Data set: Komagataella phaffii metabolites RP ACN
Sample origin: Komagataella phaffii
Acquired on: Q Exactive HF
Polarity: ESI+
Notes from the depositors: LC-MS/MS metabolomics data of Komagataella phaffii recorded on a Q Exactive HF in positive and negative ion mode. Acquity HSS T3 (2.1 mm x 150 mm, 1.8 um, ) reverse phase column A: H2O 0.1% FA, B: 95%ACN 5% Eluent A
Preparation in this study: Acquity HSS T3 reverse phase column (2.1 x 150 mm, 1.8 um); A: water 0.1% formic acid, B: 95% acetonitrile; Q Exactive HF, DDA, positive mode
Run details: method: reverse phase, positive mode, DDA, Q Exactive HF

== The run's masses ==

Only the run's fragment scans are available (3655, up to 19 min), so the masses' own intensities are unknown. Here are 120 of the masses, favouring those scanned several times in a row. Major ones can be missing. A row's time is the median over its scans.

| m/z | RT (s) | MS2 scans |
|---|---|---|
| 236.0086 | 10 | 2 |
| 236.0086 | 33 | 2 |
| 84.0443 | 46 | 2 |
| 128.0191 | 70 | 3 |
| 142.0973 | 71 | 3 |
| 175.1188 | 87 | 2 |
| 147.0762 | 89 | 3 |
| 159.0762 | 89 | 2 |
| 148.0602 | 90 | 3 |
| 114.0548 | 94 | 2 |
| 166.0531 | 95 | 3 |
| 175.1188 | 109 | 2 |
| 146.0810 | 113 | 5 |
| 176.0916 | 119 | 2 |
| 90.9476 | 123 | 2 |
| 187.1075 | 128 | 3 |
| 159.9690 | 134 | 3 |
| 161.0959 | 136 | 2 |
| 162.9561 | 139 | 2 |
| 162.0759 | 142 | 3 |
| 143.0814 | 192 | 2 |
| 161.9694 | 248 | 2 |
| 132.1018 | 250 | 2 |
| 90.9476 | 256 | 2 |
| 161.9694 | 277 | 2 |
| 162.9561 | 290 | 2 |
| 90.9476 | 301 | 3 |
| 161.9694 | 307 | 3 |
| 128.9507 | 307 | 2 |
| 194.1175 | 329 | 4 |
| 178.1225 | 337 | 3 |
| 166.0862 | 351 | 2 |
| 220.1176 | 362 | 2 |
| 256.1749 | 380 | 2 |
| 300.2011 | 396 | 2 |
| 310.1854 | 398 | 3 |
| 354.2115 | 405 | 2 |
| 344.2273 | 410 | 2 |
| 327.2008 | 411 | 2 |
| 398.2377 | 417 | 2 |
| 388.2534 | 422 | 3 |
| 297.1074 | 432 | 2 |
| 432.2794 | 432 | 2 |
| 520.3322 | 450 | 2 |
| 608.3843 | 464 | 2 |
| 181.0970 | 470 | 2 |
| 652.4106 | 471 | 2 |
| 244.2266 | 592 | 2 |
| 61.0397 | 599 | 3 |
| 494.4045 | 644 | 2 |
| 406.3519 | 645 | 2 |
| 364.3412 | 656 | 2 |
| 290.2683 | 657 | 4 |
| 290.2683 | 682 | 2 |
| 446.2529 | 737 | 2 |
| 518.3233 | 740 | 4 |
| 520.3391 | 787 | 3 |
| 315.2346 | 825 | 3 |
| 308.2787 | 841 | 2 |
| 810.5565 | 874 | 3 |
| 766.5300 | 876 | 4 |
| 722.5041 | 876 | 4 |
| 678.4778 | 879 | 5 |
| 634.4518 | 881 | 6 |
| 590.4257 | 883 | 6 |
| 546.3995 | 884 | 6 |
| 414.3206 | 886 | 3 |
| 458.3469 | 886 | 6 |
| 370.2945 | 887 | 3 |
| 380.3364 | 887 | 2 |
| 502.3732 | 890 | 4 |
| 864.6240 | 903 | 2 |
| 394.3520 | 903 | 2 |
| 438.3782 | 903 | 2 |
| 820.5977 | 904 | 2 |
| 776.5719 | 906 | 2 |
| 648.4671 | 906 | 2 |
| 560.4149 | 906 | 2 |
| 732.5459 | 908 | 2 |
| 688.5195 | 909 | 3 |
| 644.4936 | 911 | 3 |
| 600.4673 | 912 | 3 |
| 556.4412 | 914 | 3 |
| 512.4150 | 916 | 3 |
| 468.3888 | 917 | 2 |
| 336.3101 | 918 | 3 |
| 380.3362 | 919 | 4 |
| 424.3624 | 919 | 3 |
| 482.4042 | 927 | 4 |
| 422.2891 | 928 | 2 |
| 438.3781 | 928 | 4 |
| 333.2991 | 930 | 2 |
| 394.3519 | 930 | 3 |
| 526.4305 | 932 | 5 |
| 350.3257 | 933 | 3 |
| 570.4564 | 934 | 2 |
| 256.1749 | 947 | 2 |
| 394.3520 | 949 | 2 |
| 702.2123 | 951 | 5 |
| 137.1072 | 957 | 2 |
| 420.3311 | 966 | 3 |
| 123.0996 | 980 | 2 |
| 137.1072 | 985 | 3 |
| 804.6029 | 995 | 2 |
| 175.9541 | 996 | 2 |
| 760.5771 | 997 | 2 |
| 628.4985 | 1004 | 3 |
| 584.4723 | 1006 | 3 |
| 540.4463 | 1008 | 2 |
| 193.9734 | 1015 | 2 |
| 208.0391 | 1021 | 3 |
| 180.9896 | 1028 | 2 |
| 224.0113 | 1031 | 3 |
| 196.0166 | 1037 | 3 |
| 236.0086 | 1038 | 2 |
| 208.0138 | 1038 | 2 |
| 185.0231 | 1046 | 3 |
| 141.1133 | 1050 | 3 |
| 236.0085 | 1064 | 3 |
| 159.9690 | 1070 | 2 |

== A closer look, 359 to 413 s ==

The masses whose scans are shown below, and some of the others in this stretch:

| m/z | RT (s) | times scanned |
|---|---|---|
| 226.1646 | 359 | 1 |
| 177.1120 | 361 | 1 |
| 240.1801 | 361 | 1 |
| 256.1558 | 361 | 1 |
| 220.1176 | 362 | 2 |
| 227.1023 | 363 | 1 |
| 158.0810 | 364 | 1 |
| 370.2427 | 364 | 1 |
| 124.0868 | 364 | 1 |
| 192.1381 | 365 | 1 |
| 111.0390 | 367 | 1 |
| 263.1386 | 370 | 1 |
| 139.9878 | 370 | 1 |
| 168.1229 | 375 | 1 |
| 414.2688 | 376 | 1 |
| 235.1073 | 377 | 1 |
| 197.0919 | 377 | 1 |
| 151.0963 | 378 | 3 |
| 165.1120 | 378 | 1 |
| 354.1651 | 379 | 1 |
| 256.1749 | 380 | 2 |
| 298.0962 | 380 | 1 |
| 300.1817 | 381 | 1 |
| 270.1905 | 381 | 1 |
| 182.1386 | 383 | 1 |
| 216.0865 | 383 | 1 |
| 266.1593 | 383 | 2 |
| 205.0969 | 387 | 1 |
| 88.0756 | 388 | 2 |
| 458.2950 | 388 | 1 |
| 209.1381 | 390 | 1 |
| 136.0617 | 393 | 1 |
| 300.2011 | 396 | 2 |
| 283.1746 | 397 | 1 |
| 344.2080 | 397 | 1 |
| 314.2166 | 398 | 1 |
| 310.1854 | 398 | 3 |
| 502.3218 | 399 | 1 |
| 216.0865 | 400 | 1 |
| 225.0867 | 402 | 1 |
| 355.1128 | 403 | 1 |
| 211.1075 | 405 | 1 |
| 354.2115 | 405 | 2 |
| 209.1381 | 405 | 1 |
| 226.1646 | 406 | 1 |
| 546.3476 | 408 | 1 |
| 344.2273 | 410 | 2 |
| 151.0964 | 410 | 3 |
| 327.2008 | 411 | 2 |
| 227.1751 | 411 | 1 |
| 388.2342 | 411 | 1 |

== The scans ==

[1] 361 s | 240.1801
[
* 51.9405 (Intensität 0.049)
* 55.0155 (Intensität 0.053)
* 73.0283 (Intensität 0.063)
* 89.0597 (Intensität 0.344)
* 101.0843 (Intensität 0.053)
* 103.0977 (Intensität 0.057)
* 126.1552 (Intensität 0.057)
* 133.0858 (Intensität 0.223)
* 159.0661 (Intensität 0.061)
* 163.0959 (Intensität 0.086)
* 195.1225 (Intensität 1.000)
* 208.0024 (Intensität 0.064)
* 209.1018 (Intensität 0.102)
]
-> Ion formula probably C10H26NO5+. The call may need more than this one scan.
Fragment ions: 73.0283 C3H5O2+; 89.0597 C4H9O2+; 163.0959 C7H15O4+; 195.1225 C8H19O5+ (C2H7N lost)
Ranked candidates for C10H22O5 [M+NH4]+: 3,6,9,12-Tetraoxatetradecan-1-ol, CCOCCOCCOCCOCCO: 0.36; none of these: 0.64

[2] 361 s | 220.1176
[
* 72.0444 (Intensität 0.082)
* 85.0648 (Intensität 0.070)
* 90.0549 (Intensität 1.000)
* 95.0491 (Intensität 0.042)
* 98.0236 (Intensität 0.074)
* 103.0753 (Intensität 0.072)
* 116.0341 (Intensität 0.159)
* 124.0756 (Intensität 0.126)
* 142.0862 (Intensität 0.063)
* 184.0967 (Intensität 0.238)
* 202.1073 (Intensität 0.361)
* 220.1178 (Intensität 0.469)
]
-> Level 2: pantothenic acid | C9H17NO5 | [M+H]+ | CC(C)(CO)C(O)C(=O)NCCC(=O)O Isomers are not excluded.
Fragment ions: 72.0444 C3H6NO+; 85.0648 C5H9O+; 90.0549 C3H8NO2+; 95.0491 C6H7O+; 98.0236 C4H4NO2+; 103.0753 C5H11O2+ (piece *C(O)C(C)(C)CO); 116.0341 C4H6NO3+ (piece *C(=O)NCCC(=O)O); 124.0756 C7H10NO+; 142.0862 C7H12NO2+ (C2H6O3 lost); 184.0967 C9H14NO3+ (2 H2O lost); 202.1073 C9H16NO4+ (H2O lost); 220.1178 C9H18NO5+ (precursor)

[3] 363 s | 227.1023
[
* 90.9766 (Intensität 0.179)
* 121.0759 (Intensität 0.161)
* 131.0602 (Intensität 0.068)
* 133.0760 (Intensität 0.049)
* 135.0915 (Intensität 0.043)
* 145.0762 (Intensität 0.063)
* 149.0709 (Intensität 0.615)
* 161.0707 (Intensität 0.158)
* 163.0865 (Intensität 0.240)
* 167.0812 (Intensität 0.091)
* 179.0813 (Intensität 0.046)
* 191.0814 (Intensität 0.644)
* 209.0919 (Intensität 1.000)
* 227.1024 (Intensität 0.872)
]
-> Likely formula C10H14N2O4 ([M+H]+, ion C10H15N2O4+).
Fragment ions: 121.0759 C7H9N2+; 131.0602 C8H7N2+; 133.0760 C8H9N2+ (C2H6O4 lost); 135.0915 C8H11N2+ (C2H4O4 lost); 145.0762 C9H9N2+; 149.0709 C8H9N2O+ (C2H6O3 lost); 161.0707 C9H9N2O+; 163.0865 C9H11N2O+ (CH2O2 + H2O lost); 167.0812 C8H11N2O2+ (C2H4O2 lost); 179.0813 C9H11N2O2+ (CH4O2 lost); 191.0814 C10H11N2O2+ (2 H2O lost); 209.0919 C10H13N2O3+ (H2O lost); 227.1024 C10H15N2O4+ (precursor)

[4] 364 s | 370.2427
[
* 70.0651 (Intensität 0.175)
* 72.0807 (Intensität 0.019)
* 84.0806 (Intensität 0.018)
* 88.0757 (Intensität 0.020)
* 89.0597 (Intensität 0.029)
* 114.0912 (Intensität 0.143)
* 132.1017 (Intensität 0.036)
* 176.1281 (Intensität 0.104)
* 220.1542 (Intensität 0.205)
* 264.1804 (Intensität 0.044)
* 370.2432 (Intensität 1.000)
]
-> Likely formula C16H35NO8 ([M+H]+, ion C16H36NO8+).
Fragment ions: 70.0651 C4H8N+; 72.0807 C4H10N+; 84.0806 C5H10N+; 88.0757 C4H10NO+; 89.0597 C4H9O2+; 114.0912 C6H12NO+; 132.1017 C6H14NO2+; 176.1281 C8H18NO3+; 220.1542 C10H22NO4+; 264.1804 C12H26NO5+; 370.2432 C16H36NO8+ (precursor)
Ranked candidates for C16H35NO8 [M+H]+: OCCOCCNCCOCCOCCOCCOCCOCCO: 0.19; OCCOCCOCCOCCNCCOCCOCCOCCO: 0.14; OCCOCCOCCN(CCOCCO)CCOCCOCCO: 0.12; OCCOCCOCCOCCN(CCOCCO)CCOCCO (in silico): 0.03; none of these: 0.52

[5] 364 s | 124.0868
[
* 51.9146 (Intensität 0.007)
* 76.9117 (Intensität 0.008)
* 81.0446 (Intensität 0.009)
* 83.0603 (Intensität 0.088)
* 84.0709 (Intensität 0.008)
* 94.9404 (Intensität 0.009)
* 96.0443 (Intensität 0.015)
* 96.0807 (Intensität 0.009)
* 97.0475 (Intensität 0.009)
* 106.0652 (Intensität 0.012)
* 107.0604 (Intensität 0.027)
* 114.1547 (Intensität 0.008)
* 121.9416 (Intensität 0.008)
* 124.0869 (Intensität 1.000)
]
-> Ion formula C6H10N3+; adduct and structure open.
Fragment ions: 81.0446 C4H5N2+ (C2H5N lost); 83.0603 C4H7N2+ (C2H3N lost); 107.0604 C6H7N2+ (NH3 lost); 124.0869 C6H10N3+ (precursor)

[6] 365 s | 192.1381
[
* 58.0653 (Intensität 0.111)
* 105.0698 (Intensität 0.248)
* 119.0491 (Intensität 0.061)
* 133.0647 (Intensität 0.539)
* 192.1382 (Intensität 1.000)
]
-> Ion formula C12H18NO+; adduct and structure open.
Fragment ions: 58.0653 C3H8N+; 105.0698 C8H9+ (C4H9NO lost); 119.0491 C8H7O+ (C4H11N lost); 133.0647 C9H9O+ (C3H9N lost); 192.1382 C12H18NO+ (precursor)

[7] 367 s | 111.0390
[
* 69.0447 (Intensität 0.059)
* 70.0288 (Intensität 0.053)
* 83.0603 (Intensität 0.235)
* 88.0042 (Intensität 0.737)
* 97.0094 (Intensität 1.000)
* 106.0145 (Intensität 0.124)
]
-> No annotation.

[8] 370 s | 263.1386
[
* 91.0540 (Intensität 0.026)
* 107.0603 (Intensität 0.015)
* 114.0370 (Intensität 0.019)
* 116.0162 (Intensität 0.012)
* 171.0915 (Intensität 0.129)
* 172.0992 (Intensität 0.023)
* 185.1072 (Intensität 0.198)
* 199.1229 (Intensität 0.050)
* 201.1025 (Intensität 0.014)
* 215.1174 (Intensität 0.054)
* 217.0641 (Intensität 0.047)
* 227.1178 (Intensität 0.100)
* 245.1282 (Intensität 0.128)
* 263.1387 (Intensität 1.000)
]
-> Ion formula C14H19N2O3+; adduct and structure open.
Fragment ions: 91.0540 C7H7+; 107.0603 C6H7N2+; 171.0915 C11H11N2+ (C3H8O3 lost); 172.0992 C11H12N2+•; 185.1072 C12H13N2+ (C2H6O3 lost); 199.1229 C13H15N2+ (CH2O2 + H2O lost); 201.1025 C12H13N2O+ (C2H6O2 lost); 215.1174 C13H15N2O+ (CH4O2 lost); 227.1178 C14H15N2O+ (2 H2O lost); 245.1282 C14H17N2O2+ (H2O lost); 263.1387 C14H19N2O3+ (precursor)

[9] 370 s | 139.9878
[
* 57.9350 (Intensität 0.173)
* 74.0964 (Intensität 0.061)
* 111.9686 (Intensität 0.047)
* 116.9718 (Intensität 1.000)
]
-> Likely inorganic or metal-containing ion.

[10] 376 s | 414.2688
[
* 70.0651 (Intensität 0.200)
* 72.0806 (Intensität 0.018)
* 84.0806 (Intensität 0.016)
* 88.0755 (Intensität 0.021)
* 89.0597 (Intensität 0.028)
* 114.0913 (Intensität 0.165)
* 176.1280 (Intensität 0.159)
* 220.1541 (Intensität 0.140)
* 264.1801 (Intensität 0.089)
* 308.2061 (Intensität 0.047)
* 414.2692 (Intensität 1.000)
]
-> Ion formula probably C18H40NO9+.
Fragment ions: 70.0651 C4H8N+; 72.0806 C4H10N+; 84.0806 C5H10N+; 88.0755 C4H10NO+; 89.0597 C4H9O2+; 114.0913 C6H12NO+; 176.1280 C8H18NO3+; 220.1541 C10H22NO4+; 264.1801 C12H26NO5+; 308.2061 C14H30NO6+; 414.2692 C18H40NO9+ (precursor)

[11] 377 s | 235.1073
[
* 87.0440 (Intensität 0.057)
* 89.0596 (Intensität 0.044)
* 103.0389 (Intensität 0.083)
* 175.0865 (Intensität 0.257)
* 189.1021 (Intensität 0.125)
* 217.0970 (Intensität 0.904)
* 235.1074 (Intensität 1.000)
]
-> Likely formula C12H14N2O3 ([M+H]+, ion C12H15N2O3+).
Fragment ions: 87.0440 C4H7O2+; 103.0389 C4H7O3+; 175.0865 C10H11N2O+ (C2H4O2 lost); 189.1021 C11H13N2O+ (CH2O2 lost); 217.0970 C12H13N2O2+ (H2O lost); 235.1074 C12H15N2O3+ (precursor)
Ranked candidates for C12H14N2O3 [M+H]+: 3-(5-methoxy-1-methylbenzimidazol-2-yl)propanoic acid, COc1ccc2c(c1)nc(CCC(=O)O)n2C: 0.29; 3-(6-methoxy-1-methylbenzimidazol-2-yl)propanoic acid, COc1ccc2nc(CCC(=O)O)n(C)c2c1: 0.06; 4-(6-methoxy-1H-benzimidazol-2-yl)butanoic acid, COc1ccc2nc(CCCC(=O)O)[nH]c2c1: 0.04; none of these: 0.61

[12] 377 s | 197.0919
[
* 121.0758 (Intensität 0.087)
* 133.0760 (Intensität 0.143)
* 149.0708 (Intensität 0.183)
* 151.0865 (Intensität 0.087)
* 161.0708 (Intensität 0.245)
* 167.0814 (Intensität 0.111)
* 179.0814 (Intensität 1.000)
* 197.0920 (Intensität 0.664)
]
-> Ion formula C9H13N2O3+; adduct and structure open.
Fragment ions: 121.0758 C7H9N2+ (C2H4O3 lost); 133.0760 C8H9N2+ (CH2O2 + H2O lost); 149.0708 C8H9N2O+ (CH4O2 lost); 151.0865 C8H11N2O+ (CH2O2 lost); 161.0708 C9H9N2O+ (2 H2O lost); 167.0814 C8H11N2O2+ (CH2O lost); 179.0814 C9H11N2O2+ (H2O lost); 197.0920 C9H13N2O3+ (precursor)

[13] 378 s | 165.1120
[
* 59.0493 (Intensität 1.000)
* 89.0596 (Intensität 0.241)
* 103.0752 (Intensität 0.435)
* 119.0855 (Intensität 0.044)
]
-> Likely Triethylene glycol monomethyl ether, COCCOCCOCCO (C7H16O4, [M+H]+). Likely class: Organooxygen compounds.
Fragment ions: 59.0493 C3H7O+; 89.0596 C4H9O2+ (C3H8O2 lost); 103.0752 C5H11O2+ (piece *CCOCCOC)
Ranked candidates for C7H16O4 [M+H]+: Triethylene glycol monomethyl ether, COCCOCCOCCO: 0.75; none of these: 0.25

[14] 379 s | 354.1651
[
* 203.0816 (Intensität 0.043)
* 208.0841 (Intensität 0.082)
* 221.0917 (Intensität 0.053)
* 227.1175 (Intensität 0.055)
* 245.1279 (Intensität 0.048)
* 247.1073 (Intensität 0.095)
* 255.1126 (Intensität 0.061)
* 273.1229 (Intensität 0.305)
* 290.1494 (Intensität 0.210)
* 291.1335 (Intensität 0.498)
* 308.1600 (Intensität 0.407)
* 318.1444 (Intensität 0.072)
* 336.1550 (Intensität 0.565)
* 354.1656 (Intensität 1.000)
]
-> Likely formula C16H23N3O6 ([M+H]+, ion C16H24N3O6+).
Fragment ions: 203.0816 C11H11N2O2+; 208.0841 C10H12N2O3+•; 221.0917 C11H13N2O3+; 227.1175 C14H15N2O+; 245.1279 C14H17N2O2+; 247.1073 C13H15N2O3+; 255.1126 C15H15N2O2+; 273.1229 C15H17N2O3+; 290.1494 C15H20N3O3+ (CH2O2 + H2O lost); 291.1335 C15H19N2O4+ (CH5NO2 lost); 308.1600 C15H22N3O4+ (CH2O2 lost); 318.1444 C16H20N3O4+ (2 H2O lost); 336.1550 C16H22N3O5+ (H2O lost); 354.1656 C16H24N3O6+ (precursor)

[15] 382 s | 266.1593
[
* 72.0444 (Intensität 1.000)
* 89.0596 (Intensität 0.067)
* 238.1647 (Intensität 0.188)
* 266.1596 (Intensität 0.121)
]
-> Ion formula C11H24NO6+; adduct and structure open. Likely class: Carboxylic acids and derivatives.
Fragment ions: 72.0444 C3H6NO+; 89.0596 C4H9O2+; 238.1647 C10H24NO5+ (CO lost); 266.1596 C11H24NO6+ (precursor)

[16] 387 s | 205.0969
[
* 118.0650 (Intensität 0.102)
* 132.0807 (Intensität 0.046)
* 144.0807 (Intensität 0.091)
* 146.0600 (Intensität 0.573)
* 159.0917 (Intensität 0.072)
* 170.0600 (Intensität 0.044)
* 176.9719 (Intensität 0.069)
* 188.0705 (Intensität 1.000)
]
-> Neutral formula C11H12N2O2 ([M+H]+); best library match Tryptophan, SMILES NC(Cc1c[nH]c2ccccc12)C(=O)O. Could also be O=C(O)CNCc1c[nH]c2ccccc12. Compound class: Organoheterocyclic compounds / Indoles and derivatives.
Fragment ions: 118.0650 C8H8N+ (C3H5NO2 lost); 132.0807 C9H10N+ (C2H3NO2 lost); 144.0807 C10H10N+ (CH3NO2 lost); 146.0600 C9H8NO+ (C2H5NO lost); 159.0917 C10H11N2+ (CH2O2 lost); 170.0600 C11H8NO+ (H2O + NH3 lost); 188.0705 C11H10NO2+ (NH3 lost)

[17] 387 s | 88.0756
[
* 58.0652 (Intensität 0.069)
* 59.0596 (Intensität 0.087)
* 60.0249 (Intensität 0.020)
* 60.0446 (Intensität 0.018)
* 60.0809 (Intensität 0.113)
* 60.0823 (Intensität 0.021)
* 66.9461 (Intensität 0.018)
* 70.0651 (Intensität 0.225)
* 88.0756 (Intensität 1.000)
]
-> Likely formula C4H9NO ([M+H]+, ion C4H10NO+).
Fragment ions: 58.0652 C3H8N+ (CH2O lost); 60.0446 C2H6NO+ (C2H4 lost); 60.0809 C3H10N+ (CO lost); 70.0651 C4H8N+ (H2O lost); 88.0756 C4H10NO+ (precursor)
Ranked candidates for C4H9NO [M+H]+: Butyramide, CCCC(N)=O: 0.14; Isobutyramide, CC(C)C(N)=O: 0.06; Morpholine, C1COCCN1: 0.05; 3-ethylaziridin-2-ol, CCC1NC1O: 0.04; none of these: 0.71

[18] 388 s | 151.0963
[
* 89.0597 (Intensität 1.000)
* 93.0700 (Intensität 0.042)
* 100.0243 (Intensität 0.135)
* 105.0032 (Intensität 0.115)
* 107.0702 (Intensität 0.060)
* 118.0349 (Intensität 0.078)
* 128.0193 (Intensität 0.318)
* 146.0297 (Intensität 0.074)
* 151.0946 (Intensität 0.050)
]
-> Ion formula C6H15O4+; adduct and structure open. Possibly formed in the source.
Fragment ions: 89.0597 C4H9O2+ (C2H6O2 lost); 107.0702 C4H11O3+ (C2H4O lost); 151.0946 C6H15O4+ (precursor)

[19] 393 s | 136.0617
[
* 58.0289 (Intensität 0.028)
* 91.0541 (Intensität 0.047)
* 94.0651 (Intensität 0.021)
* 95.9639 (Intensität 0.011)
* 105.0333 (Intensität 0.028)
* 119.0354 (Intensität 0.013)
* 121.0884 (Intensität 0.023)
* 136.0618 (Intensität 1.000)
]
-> Ion formula C5H6N5+; adduct and structure open.

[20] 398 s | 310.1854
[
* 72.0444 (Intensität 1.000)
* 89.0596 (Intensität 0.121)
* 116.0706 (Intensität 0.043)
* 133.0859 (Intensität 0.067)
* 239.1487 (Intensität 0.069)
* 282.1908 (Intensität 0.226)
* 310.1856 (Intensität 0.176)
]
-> Ion formula C13H28NO7+; adduct and structure open.
Fragment ions: 72.0444 C3H6NO+; 89.0596 C4H9O2+; 116.0706 C5H10NO2+; 133.0859 C6H13O3+; 239.1487 C10H23O6+ (C3H5NO lost); 282.1908 C12H28NO6+ (CO lost); 310.1856 C13H28NO7+ (precursor)

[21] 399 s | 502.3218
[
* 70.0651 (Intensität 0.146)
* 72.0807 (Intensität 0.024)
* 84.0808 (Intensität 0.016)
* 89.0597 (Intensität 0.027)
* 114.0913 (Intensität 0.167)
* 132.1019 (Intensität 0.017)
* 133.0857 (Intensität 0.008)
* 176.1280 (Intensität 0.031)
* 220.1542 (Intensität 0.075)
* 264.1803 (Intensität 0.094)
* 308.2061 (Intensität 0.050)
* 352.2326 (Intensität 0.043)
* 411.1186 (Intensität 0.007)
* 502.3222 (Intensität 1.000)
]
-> Ion formula probably C22H48NO11+.
Fragment ions: 70.0651 C4H8N+; 72.0807 C4H10N+; 84.0808 C5H10N+; 89.0597 C4H9O2+; 114.0913 C6H12NO+; 132.1019 C6H14NO2+; 133.0857 C6H13O3+; 176.1280 C8H18NO3+; 220.1542 C10H22NO4+; 264.1803 C12H26NO5+; 308.2061 C14H30NO6+; 352.2326 C16H34NO7+; 502.3222 C22H48NO11+ (precursor)
Ranked candidates for C22H47NO11 [M+H]+: OCCOCCOCCOCCNCCOCCOCCOCCOCCOCCOCCO: 0.09; OCCOCCOCCOCCOCCNCCOCCOCCOCCOCCOCCO: 0.07; OCCOCCOCCOCCOCCN(CCO)CCOCCOCCOCCOCCO (in silico): 0.03; OCCOCCOCCOCCN(CCOCCOCCO)CCOCCOCCOCCO (in silico): 0.03; none of these: 0.78

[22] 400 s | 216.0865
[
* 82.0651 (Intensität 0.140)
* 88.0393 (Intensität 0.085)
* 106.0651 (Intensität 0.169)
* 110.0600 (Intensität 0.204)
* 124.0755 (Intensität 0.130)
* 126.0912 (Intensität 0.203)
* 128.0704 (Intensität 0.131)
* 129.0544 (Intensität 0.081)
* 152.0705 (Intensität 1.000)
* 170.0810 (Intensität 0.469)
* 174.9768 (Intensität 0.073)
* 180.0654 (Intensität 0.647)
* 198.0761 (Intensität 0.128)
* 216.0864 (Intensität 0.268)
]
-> Likely formula C9H13NO5 ([M+H]+, ion C9H14NO5+). Likely class: Carboxylic acids and derivatives.
Fragment ions: 82.0651 C5H8N+; 88.0393 C3H6NO2+; 106.0651 C7H8N+; 110.0600 C6H8NO+; 124.0755 C7H10NO+ (C2H4O4 lost); 126.0912 C7H12NO+ (C2H2O4 lost); 128.0704 C6H10NO2+ (C3H4O3 lost); 129.0544 C6H9O3+ (C3H5NO2 lost); 152.0705 C8H10NO2+ (CH2O2 + H2O lost); 170.0810 C8H12NO3+ (CH2O2 lost); 180.0654 C9H10NO3+ (2 H2O lost); 198.0761 C9H12NO4+ (H2O lost); 216.0864 C9H14NO5+ (precursor)

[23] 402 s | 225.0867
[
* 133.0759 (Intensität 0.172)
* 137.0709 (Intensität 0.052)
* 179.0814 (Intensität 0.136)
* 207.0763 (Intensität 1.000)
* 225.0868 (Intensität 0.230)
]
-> Likely formula C10H12N2O4 ([M+H]+, ion C10H13N2O4+).
Fragment ions: 133.0759 C8H9N2+ (C2H4O4 lost); 137.0709 C7H9N2O+ (C3H4O3 lost); 179.0814 C9H11N2O2+ (CH2O2 lost); 207.0763 C10H11N2O3+ (H2O lost); 225.0868 C10H13N2O4+ (precursor)
Ranked candidates for C10H12N2O4 [M+H]+: 3-[5-(2-carboxyethyl)pyrazin-2-yl]propanoic acid, O=C(O)CCc1cnc(CCC(=O)O)cn1: 0.28; none of these: 0.72

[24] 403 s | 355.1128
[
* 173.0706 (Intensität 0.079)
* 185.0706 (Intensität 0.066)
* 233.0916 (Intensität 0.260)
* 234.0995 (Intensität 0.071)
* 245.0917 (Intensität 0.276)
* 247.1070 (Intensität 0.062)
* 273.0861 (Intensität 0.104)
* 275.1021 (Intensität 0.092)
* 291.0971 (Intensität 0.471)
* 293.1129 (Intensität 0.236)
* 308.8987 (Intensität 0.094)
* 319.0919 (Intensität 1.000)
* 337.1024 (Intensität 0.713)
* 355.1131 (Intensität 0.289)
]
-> Likely formula C15H18N2O8 ([M+H]+, ion C15H19N2O8+).
Fragment ions: 173.0706 C10H9N2O+; 185.0706 C11H9N2O+; 233.0916 C12H13N2O3+; 245.0917 C13H13N2O3+; 247.1070 C13H15N2O3+; 273.0861 C14H13N2O4+; 275.1021 C14H15N2O4+ (CH4O4 lost); 291.0971 C14H15N2O5+ (CH2O2 + H2O lost); 293.1129 C14H17N2O5+ (CH2O3 lost); 319.0919 C15H15N2O6+ (2 H2O lost); 337.1024 C15H17N2O7+ (H2O lost); 355.1131 C15H19N2O8+ (precursor)

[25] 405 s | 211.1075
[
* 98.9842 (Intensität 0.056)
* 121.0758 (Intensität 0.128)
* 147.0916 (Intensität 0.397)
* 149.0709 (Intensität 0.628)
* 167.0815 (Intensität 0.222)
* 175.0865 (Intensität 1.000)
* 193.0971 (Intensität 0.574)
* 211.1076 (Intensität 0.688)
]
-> Likely formula C10H14N2O3 ([M+H]+, ion C10H15N2O3+).
Fragment ions: 121.0758 C7H9N2+ (C3H6O3 lost); 147.0916 C9H11N2+ (CH2O2 + H2O lost); 149.0709 C8H9N2O+ (C2H6O2 lost); 167.0815 C8H11N2O2+ (C2H4O lost); 175.0865 C10H11N2O+ (2 H2O lost); 193.0971 C10H13N2O2+ (H2O lost); 211.1076 C10H15N2O3+ (precursor)

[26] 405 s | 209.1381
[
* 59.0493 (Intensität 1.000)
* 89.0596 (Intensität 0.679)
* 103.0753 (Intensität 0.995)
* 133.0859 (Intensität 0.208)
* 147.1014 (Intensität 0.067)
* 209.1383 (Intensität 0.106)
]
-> Ion formula C9H21O5+; adduct and structure open. Likely class: Organooxygen compounds.
Fragment ions: 59.0493 C3H7O+; 89.0596 C4H9O2+; 103.0753 C5H11O2+; 133.0859 C6H13O3+ (C3H8O2 lost); 147.1014 C7H15O3+ (C2H6O2 lost); 209.1383 C9H21O5+ (precursor)

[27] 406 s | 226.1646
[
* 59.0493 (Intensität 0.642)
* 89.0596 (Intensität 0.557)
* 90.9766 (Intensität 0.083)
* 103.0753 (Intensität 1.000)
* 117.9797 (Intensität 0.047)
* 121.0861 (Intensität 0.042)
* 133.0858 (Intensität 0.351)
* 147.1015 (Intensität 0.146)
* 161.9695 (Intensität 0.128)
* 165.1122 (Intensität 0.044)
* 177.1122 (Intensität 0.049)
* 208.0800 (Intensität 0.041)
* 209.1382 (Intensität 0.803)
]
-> Likely COCCOCCOCCOCCO (C9H20O5, [M+NH4]+). Likely class: Organooxygen compounds.
Fragment ions: 59.0493 C3H7O+; 89.0596 C4H9O2+; 103.0753 C5H11O2+ (piece *CCOCCOC); 121.0861 C5H13O3+; 133.0858 C6H13O3+; 147.1015 C7H15O3+ (piece *CCOCCOCCOC); 165.1122 C7H17O4+ (C2H7NO lost); 177.1122 C8H17O4+; 209.1382 C9H21O5+ (NH3 lost)
Ranked candidates for C9H20O5 [M+NH4]+: COCCOCCOCCOCCO: 0.78; none of these: 0.22

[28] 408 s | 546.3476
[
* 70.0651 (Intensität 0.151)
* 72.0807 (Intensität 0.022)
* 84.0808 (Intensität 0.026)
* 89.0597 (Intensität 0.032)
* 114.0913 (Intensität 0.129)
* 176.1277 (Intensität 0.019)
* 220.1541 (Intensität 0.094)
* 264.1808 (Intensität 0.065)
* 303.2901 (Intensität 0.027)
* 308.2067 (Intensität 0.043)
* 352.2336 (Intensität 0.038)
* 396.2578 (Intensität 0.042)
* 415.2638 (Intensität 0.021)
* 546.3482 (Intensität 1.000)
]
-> Likely formula C24H51NO12 ([M+H]+, ion C24H52NO12+).
Fragment ions: 70.0651 C4H8N+; 72.0807 C4H10N+; 84.0808 C5H10N+; 89.0597 C4H9O2+; 114.0913 C6H12NO+; 176.1277 C8H18NO3+; 220.1541 C10H22NO4+; 264.1808 C12H26NO5+; 303.2901 C18H39O3+; 308.2067 C14H30NO6+; 352.2336 C16H34NO7+; 396.2578 C18H38NO8+; 546.3482 C24H52NO12+ (precursor)
Ranked candidates for C24H51NO12 [M+H]+: OCCOCCOCCOCCOCCOCCNCCOCCOCCOCCOCCOCCO: 0.16; OCCOCCOCCOCCNCCOCCOCCOCCOCCOCCOCCOCCO: 0.08; OCCOCCOCCOCCOCCNCCOCCOCCOCCOCCOCCOCCO: 0.04; none of these: 0.72

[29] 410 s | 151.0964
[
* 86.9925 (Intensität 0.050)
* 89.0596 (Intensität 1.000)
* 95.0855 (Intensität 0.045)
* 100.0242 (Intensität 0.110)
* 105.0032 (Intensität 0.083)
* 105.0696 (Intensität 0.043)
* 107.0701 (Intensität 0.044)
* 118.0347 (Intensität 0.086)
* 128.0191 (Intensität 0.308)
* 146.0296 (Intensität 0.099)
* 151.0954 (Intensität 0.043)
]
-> Likely formula C6H14O4 ([M+H]+, ion C6H15O4+). Likely class: Organooxygen compounds.
Fragment ions: 89.0596 C4H9O2+ (C2H6O2 lost); 107.0701 C4H11O3+ (C2H4O lost); 151.0954 C6H15O4+ (precursor)
Ranked candidates for C6H14O4 [M+H]+: Triethylene glycol, OCCOCCOCCO: 0.58; none of these: 0.42

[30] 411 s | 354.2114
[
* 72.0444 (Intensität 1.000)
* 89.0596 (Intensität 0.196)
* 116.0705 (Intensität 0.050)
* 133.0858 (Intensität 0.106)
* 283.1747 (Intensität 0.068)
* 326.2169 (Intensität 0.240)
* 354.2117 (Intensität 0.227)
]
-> Ion formula C15H32NO8+; adduct and structure open. Likely class: Carboxylic acids and derivatives.
Fragment ions: 72.0444 C3H6NO+; 89.0596 C4H9O2+; 116.0705 C5H10NO2+; 133.0858 C6H13O3+; 283.1747 C12H27O7+ (C3H5NO lost); 326.2169 C14H32NO7+ (CO lost); 354.2117 C15H32NO8+ (precursor)

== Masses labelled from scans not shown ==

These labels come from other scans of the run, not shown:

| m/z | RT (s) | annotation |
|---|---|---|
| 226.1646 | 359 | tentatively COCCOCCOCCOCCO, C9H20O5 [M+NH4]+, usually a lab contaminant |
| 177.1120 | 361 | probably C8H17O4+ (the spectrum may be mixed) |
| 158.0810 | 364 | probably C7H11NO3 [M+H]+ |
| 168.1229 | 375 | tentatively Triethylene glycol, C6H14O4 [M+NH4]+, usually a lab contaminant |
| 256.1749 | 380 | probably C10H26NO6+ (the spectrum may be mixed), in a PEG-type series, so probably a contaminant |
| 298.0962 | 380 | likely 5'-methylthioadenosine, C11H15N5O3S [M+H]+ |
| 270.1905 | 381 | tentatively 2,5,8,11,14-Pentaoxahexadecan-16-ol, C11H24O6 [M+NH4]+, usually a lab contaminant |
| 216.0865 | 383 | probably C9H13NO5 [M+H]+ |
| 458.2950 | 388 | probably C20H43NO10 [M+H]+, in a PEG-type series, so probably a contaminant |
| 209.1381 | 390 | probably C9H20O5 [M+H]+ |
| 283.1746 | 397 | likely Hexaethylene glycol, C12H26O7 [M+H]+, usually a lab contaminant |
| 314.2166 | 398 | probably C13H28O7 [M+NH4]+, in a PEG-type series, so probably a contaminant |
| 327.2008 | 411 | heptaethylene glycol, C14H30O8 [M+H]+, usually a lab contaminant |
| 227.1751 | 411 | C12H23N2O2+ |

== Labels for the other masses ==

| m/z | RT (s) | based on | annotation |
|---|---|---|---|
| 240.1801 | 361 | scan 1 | tentatively C10H26NO5+ |
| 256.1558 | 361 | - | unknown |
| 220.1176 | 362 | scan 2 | putatively pantothenic acid, C9H17NO5 [M+H]+ |
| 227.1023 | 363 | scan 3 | probably C10H14N2O4 [M+H]+ |
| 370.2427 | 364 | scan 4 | probably C16H35NO8 [M+H]+, in a PEG-type series, so probably a contaminant |
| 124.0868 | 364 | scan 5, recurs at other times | C6H10N3+ (perhaps background, or a peak's tail) |
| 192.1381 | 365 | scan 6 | C12H18NO+ |
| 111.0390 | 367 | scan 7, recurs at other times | unknown (perhaps background, or a peak's tail) |
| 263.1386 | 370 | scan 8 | C14H19N2O3+ |
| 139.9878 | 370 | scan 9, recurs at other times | probably an inorganic or metal-containing ion (perhaps background, or a peak's tail) |
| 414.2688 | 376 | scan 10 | tentatively C18H40NO9+, in a PEG-type series, so probably a contaminant |
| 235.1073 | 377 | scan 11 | probably C12H14N2O3 [M+H]+ |
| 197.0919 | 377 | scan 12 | C9H13N2O3+ |
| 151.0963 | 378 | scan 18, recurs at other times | C6H15O4+ (perhaps background, or a peak's tail) |
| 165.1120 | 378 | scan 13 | likely Triethylene glycol monomethyl ether, C7H16O4 [M+H]+, usually a lab contaminant |
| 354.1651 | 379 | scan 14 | probably C16H23N3O6 [M+H]+ |
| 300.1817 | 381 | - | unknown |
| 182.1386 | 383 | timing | probably [M+NH4]+ of the molecule that gives 165.1120 (likely Triethylene glycol monomethyl ether), usually a lab contaminant |
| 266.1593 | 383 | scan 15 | C11H24NO6+, in a PEG-type series, so probably a contaminant |
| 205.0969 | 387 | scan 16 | putatively Tryptophan or an isomer, C11H12N2O2 [M+H]+ |
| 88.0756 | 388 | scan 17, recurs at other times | probably C4H9NO [M+H]+ (perhaps background, or a peak's tail) |
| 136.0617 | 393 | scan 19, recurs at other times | probably C5H6N5+ (perhaps background, or a peak's tail) |
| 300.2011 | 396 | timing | probably [M+NH4]+ of the molecule that gives 283.1746 (likely Hexaethylene glycol), usually a lab contaminant |
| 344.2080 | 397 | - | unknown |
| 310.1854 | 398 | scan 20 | C13H28NO7+, in a PEG-type series, so probably a contaminant |
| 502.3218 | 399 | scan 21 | tentatively C22H48NO11+, in a PEG-type series, so probably a contaminant |
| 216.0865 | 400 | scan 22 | probably C9H13NO5 [M+H]+ |
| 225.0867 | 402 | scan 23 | probably C10H12N2O4 [M+H]+ |
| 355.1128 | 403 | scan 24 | probably C15H18N2O8 [M+H]+ |
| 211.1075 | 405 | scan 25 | probably C10H14N2O3 [M+H]+ |
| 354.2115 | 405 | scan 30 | C15H32NO8+, in a PEG-type series, so probably a contaminant |
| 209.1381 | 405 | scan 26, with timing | probably [M+H]+ of the molecule that gives 226.1646 (likely COCCOCCOCCOCCO), usually a lab contaminant |
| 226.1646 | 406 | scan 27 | likely COCCOCCOCCOCCO, C9H20O5 [M+NH4]+, usually a lab contaminant |
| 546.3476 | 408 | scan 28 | probably C24H51NO12 [M+H]+, in a PEG-type series, so probably a contaminant |
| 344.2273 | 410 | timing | probably [M+NH4]+ of the molecule that gives 327.2008 (heptaethylene glycol), usually a lab contaminant |
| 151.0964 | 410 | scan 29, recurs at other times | probably C6H14O4 [M+H]+ (perhaps background, or a peak's tail) |
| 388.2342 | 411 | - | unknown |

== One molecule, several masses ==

- At 378 s, 2 masses probably come from one molecule, likely Triethylene glycol monomethyl ether (C7H16O4), usually a lab contaminant: 165.1120 [M+H]+ and 182.1386 [M+NH4]+.
- At 397 s, 2 masses probably come from one molecule, likely Hexaethylene glycol (C12H26O7), usually a lab contaminant: 283.1746 [M+H]+ and 300.2011 [M+NH4]+.
- At 406 s, 2 masses probably come from one molecule, likely COCCOCCOCCOCCO (C9H20O5), usually a lab contaminant: 226.1646 [M+NH4]+ and 209.1381 [M+H]+.
- At 411 s, 2 masses probably come from one molecule, heptaethylene glycol (C14H30O8), usually a lab contaminant: 327.2008 [M+H]+ and 344.2273 [M+NH4]+.